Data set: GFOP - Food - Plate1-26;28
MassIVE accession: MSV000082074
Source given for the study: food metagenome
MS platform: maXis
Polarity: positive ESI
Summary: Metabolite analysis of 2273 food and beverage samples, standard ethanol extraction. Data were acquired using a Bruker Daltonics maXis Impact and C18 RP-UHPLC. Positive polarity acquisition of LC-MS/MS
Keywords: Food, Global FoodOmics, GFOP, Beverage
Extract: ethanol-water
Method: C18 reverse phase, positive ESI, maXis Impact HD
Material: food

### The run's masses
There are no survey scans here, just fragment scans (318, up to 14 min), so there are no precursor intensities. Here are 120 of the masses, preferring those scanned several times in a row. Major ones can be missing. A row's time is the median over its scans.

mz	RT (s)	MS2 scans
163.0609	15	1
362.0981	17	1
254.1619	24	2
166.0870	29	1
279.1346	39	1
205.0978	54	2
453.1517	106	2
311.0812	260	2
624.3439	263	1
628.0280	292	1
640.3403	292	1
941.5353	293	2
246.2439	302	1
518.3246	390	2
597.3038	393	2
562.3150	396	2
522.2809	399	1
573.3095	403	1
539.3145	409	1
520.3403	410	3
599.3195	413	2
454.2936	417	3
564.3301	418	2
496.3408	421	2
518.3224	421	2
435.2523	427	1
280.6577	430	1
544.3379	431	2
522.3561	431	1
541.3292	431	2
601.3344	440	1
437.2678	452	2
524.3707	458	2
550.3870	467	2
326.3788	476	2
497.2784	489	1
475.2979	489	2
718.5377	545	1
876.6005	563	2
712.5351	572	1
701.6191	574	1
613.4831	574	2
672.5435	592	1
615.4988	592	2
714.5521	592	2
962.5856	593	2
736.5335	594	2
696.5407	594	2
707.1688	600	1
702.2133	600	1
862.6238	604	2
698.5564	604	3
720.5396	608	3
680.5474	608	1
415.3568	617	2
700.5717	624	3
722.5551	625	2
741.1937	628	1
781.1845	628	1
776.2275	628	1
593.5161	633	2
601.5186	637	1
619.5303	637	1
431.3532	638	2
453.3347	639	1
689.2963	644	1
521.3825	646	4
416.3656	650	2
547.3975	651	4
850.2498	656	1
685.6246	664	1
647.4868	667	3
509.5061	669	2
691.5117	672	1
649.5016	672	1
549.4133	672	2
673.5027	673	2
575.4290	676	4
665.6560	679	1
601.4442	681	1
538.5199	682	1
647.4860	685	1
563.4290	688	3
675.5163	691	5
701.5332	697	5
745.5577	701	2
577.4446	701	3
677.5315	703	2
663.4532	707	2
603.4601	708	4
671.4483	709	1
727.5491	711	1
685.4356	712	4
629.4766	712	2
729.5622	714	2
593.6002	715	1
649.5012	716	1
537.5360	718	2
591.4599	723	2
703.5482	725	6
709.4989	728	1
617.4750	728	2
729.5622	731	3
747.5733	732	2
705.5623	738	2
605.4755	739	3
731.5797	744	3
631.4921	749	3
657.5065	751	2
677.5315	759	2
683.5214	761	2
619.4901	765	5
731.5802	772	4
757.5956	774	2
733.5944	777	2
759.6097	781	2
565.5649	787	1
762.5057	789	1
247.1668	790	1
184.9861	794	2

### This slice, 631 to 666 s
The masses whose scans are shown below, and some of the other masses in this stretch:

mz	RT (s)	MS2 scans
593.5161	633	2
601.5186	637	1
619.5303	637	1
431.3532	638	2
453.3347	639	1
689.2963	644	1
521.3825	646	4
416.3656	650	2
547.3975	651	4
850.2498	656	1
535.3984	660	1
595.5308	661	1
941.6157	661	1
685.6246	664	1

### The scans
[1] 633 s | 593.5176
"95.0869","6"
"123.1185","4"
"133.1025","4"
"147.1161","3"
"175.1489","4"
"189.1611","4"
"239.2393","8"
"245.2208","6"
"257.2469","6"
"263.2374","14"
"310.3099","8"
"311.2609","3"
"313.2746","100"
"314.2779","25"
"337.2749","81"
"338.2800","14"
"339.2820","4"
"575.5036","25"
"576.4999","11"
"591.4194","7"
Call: Tentative composition C37H69O5+.
Assigned peaks: 95.0869 = C7H11+; 123.1185 = C9H15+; 175.1489 = C13H19+; 239.2393 = C16H31O+; 263.2374 = C18H31O+; 313.2746 = C19H37O3+; 337.2749 = C21H37O3+; 575.5036 = C37H67O4+

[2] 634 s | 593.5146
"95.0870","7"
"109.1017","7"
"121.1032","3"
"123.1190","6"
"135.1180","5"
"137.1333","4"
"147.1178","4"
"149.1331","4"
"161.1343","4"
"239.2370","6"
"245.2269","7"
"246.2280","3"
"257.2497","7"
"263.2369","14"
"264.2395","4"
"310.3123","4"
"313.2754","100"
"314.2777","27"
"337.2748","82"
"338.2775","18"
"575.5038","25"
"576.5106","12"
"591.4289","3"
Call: Tentative composition C37H69O5+.
Assigned peaks: 95.0870 = C7H11+; 109.1017 = C8H13+; 123.1190 = C9H15+; 135.1180 = C10H15+; 137.1333 = C10H17+; 147.1178 = C11H15+; 149.1331 = C11H17+; 161.1343 = C12H17+; 239.2370 = C16H31O+; 245.2269 = C18H29+; 257.2497 = C16H33O2+; 263.2369 = C18H31O+; 313.2754 = C19H37O3+; 337.2748 = C21H37O3+; 575.5038 = C37H67O4+

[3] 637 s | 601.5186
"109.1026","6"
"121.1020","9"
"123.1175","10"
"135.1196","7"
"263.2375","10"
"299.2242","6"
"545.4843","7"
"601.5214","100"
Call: Likely formula C39H70O5 ([M+H-H2O]+, ion C39H69O4+). This scan alone may not settle the call.
Assigned peaks: 109.1026 = C8H13+; 121.1020 = C9H13+; 123.1175 = C9H15+; 263.2375 = C18H31O+; 299.2242 = C17H31O4+; 601.5214 = C39H69O4+ (precursor)

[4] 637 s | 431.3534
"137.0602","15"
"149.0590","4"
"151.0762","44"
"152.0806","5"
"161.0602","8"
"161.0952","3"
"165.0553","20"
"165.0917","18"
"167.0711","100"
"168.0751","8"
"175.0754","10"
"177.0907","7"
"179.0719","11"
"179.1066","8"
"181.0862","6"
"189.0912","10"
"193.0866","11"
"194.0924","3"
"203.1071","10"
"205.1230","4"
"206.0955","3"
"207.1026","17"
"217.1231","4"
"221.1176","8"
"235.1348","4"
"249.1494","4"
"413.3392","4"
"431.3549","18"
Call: Tentative composition C28H47O3+.
Assigned peaks: 137.0602 = C8H9O2+; 151.0762 = C9H11O2+; 161.0602 = C10H9O2+; 165.0553 = C9H9O3+; 165.0917 = C10H13O2+; 167.0711 = C9H11O3+; 175.0754 = C11H11O2+; 179.0719 = C10H11O3+; 179.1066 = C11H15O2+; 181.0862 = C10H13O3+; 189.0912 = C12H13O2+; 193.0866 = C11H13O3+; 203.1071 = C13H15O2+; 205.1230 = C13H17O2+; 207.1026 = C12H15O3+; 217.1231 = C14H17O2+; 221.1176 = C13H17O3+; 235.1348 = C14H19O3+; 431.3549 = C28H47O3+ (precursor)

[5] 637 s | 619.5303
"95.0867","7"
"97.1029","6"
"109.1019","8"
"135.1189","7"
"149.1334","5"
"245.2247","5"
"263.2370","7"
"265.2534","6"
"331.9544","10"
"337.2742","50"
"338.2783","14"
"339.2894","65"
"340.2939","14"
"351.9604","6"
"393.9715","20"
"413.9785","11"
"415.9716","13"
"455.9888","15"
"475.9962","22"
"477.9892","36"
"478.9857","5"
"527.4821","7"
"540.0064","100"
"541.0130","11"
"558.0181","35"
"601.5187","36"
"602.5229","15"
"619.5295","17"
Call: Appears at about the same time as scan 3, and the two masses fit one molecule, C39H70O5, as [M+H-H2O]+ there and [M+H]+ here. That would make the ion C39H71O5+.

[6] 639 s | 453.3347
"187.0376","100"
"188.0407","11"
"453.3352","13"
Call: Tentative composition C28H46NaO3+.
Ranked candidates for C28H46O3 [M+Na]+: Cc1c(O)cc2c(c1C=O)OC(C)(CCCC(C)CCCC(C)CCCC(C)C)CC2, p=0.11; Cc1cc(O)c(C=O)c2c1OC(C)(CCCC(C)CCCC(C)CCCC(C)C)CC2, p=0.10; CC(=O)c1c(O)ccc2c1OC(C)(CCCC(C)CCCC(C)CCCC(C)C)CC2, p=0.06; CC(=O)c1cc2c(cc1O)OC(C)(CCCC(C)CCCC(C)CCCC(C)C)CC2, p=0.04; something else, p=0.69
Assigned peaks: 187.0376 = C9H8NaO3+; 453.3352 = C28H46NaO3+ (precursor)

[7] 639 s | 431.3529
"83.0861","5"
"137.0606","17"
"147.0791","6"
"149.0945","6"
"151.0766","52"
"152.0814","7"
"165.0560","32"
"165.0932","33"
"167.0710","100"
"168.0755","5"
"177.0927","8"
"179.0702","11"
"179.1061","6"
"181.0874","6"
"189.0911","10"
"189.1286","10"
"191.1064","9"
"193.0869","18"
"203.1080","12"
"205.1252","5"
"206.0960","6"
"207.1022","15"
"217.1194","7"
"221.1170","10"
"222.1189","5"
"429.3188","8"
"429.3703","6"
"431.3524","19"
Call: Likely formula C28H46O3 ([M+H]+, ion C28H47O3+).
Ranked candidates for C28H46O3 [M+H]+: CC1=C(C)C2=C(CCC(C)(CCCC(C)CCCC(C)CCCC(C)C)O2)C(=O)C1=O, p=0.11; CC(=CCC1=C(O)C(C)=C(C)C(=O)C1=O)CCCC(C)CCCC(C)CCCC(C)C, p=0.06; Cc1c(O)cc2c(c1C)OC(C)(CCCC(C)CCCC(C)CCCC(C)C)CC2=O, p=0.05; Cc1c(O)cc2c(c1C=O)OC(C)(CCCC(C)CCCC(C)CCCC(C)C)CC2, p=0.03; something else, p=0.75
Assigned peaks: 83.0861 = C6H11+; 137.0606 = C8H9O2+; 151.0766 = C9H11O2+; 165.0560 = C9H9O3+; 165.0932 = C10H13O2+; 167.0710 = C9H11O3+; 177.0927 = C11H13O2+; 179.0702 = C10H11O3+; 181.0874 = C10H13O3+; 189.0911 = C12H13O2+; 189.1286 = C13H17O+; 193.0869 = C11H13O3+; 203.1080 = C13H15O2+; 205.1252 = C13H17O2+; 207.1022 = C12H15O3+; 221.1170 = C13H17O3+; 431.3524 = C28H47O3+ (precursor)

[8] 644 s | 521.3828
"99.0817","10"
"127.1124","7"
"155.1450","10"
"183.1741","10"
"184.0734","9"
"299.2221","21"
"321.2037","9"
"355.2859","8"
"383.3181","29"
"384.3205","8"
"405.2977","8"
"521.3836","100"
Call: Likely formula C29H54O6 ([M+Na]+, ion C29H54NaO6+). This scan alone may not settle the call.
Assigned peaks: 99.0817 = C6H11O+; 127.1124 = C8H15O+; 155.1450 = C10H19O+; 321.2037 = C17H30NaO4+; 405.2977 = C23H42NaO4+; 521.3836 = C29H54NaO6+ (precursor)

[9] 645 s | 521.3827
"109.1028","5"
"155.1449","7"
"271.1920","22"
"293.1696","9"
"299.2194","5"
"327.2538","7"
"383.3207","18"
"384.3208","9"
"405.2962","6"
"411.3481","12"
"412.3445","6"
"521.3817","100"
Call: Tentative composition C29H54NaO6+.
Assigned peaks: 109.1028 = C8H13+; 155.1449 = C10H19O+; 299.2194 = C15H32NaO4+; 383.3207 = C23H43O4+; 521.3817 = C29H54NaO6+ (precursor)

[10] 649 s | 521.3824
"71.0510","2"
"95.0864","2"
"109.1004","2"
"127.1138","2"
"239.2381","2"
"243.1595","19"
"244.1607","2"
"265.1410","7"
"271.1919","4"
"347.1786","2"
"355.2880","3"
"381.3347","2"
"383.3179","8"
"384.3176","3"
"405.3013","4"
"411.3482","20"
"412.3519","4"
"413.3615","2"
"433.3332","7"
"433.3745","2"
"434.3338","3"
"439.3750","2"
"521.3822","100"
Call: Tentative composition C29H54NaO6+.
Assigned peaks: 95.0864 = C7H11+; 127.1138 = C8H15O+; 239.2381 = C16H31O+; 265.1410 = C13H22NaO4+; 355.2880 = C21H39O4+; 381.3347 = C22H46NaO3+; 405.3013 = C23H42NaO4+; 521.3822 = C29H54NaO6+ (precursor)

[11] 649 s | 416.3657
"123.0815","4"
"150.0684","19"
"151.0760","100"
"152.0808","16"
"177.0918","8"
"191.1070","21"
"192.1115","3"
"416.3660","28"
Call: Candidate ion formulas, none certain: C24H51NO2P+, score 0.20.

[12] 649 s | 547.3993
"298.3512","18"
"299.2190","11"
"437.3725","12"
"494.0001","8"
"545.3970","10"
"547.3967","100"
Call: The ion is C31H56NaO6+. This scan alone may not settle the call.

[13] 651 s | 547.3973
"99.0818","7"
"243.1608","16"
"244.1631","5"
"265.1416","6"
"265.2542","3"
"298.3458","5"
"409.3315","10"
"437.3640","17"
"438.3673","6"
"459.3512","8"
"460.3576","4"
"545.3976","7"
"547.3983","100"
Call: Tentative composition C31H56NaO6+.
Assigned peaks: 99.0818 = C6H11O+; 243.1608 = C13H23O4+; 265.1416 = C13H22NaO4+; 547.3983 = C31H56NaO6+ (precursor)

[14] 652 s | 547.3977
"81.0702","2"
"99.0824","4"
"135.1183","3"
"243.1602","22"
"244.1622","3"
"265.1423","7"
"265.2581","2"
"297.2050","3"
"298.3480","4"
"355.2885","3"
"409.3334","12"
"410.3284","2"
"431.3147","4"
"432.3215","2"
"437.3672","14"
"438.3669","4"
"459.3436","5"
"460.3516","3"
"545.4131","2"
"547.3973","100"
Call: Tentative composition C31H56NaO6+.
Assigned peaks: 81.0702 = C6H9+; 99.0824 = C6H11O+; 135.1183 = C10H15+; 265.1423 = C13H22NaO4+; 297.2050 = C15H30NaO4+; 355.2885 = C21H39O4+; 431.3147 = C25H44NaO4+; 437.3672 = C27H49O4+; 547.3973 = C31H56NaO6+ (precursor)

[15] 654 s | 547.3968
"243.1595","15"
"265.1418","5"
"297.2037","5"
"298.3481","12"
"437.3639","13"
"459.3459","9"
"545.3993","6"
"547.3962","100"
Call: Tentative composition C31H56NaO6+.
Assigned peaks: 265.1418 = C13H22NaO4+; 297.2037 = C15H30NaO4+; 459.3459 = C27H48NaO4+; 547.3962 = C31H56NaO6+ (precursor)

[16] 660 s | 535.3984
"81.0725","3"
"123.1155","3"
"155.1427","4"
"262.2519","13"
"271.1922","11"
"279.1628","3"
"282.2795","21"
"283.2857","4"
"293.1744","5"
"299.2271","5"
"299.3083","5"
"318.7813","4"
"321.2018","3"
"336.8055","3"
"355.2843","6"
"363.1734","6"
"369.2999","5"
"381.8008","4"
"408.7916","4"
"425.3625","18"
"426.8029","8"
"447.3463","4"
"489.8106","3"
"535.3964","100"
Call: The ion is C30H56NaO6+. This scan alone may not settle the call.

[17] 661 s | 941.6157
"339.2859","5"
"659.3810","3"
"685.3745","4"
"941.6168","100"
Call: A weak lead: PI 42:5, C51H89O13P, [M+H]+. This scan alone may not settle the call.
Assigned peaks: 659.3810 = C30H60O13P+; 685.3745 = C35H58O11P+; 941.6168 = C51H90O13P+ (precursor)

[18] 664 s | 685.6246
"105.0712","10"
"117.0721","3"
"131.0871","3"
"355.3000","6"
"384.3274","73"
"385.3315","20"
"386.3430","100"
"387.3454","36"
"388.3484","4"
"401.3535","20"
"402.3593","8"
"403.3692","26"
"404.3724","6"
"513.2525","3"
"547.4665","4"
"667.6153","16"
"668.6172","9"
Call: Tentative composition C44H81N2O3+.
Ranked candidates for C44H80N2O3 [M+H]+: CCCCCCCCCCCCCCCCCC(=O)NCc1cccc(CNC(=O)CCCCCCCCCCC(O)CCCCCC)c1, p=0.26; something else, p=0.74
Assigned peaks: 105.0712 = C8H9+; 384.3274 = C26H42NO+; 386.3430 = C26H44NO+; 401.3535 = C26H45N2O+; 403.3692 = C26H47N2O+; 667.6153 = C44H79N2O2+

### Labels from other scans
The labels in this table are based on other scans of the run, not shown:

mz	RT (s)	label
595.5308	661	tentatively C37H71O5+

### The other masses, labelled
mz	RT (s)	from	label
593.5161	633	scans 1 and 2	tentatively C37H69O5+
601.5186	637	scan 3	probably C39H70O5 [M+H-H2O]+
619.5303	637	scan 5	tentatively C39H71O5+ (the spectrum may be mixed)
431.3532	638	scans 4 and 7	probably C28H46O3 [M+H]+
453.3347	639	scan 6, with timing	probably [M+Na]+ of the molecule that gives 431.3532 (C28H46O3)
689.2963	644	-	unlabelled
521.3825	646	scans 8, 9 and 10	probably C29H54O6 [M+Na]+
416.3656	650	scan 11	unlabelled
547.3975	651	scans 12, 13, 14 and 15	probably C31H56NaO6+
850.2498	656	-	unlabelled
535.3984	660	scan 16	probably C30H56NaO6+
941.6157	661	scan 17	tentatively PI 42:5, C51H89O13P [M+H]+
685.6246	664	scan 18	tentatively C44H81N2O3+

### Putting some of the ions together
- At 638 s, 2 masses probably come from one molecule, C28H46O3: 431.3532 [M+H]+ and 453.3347 [M+Na]+.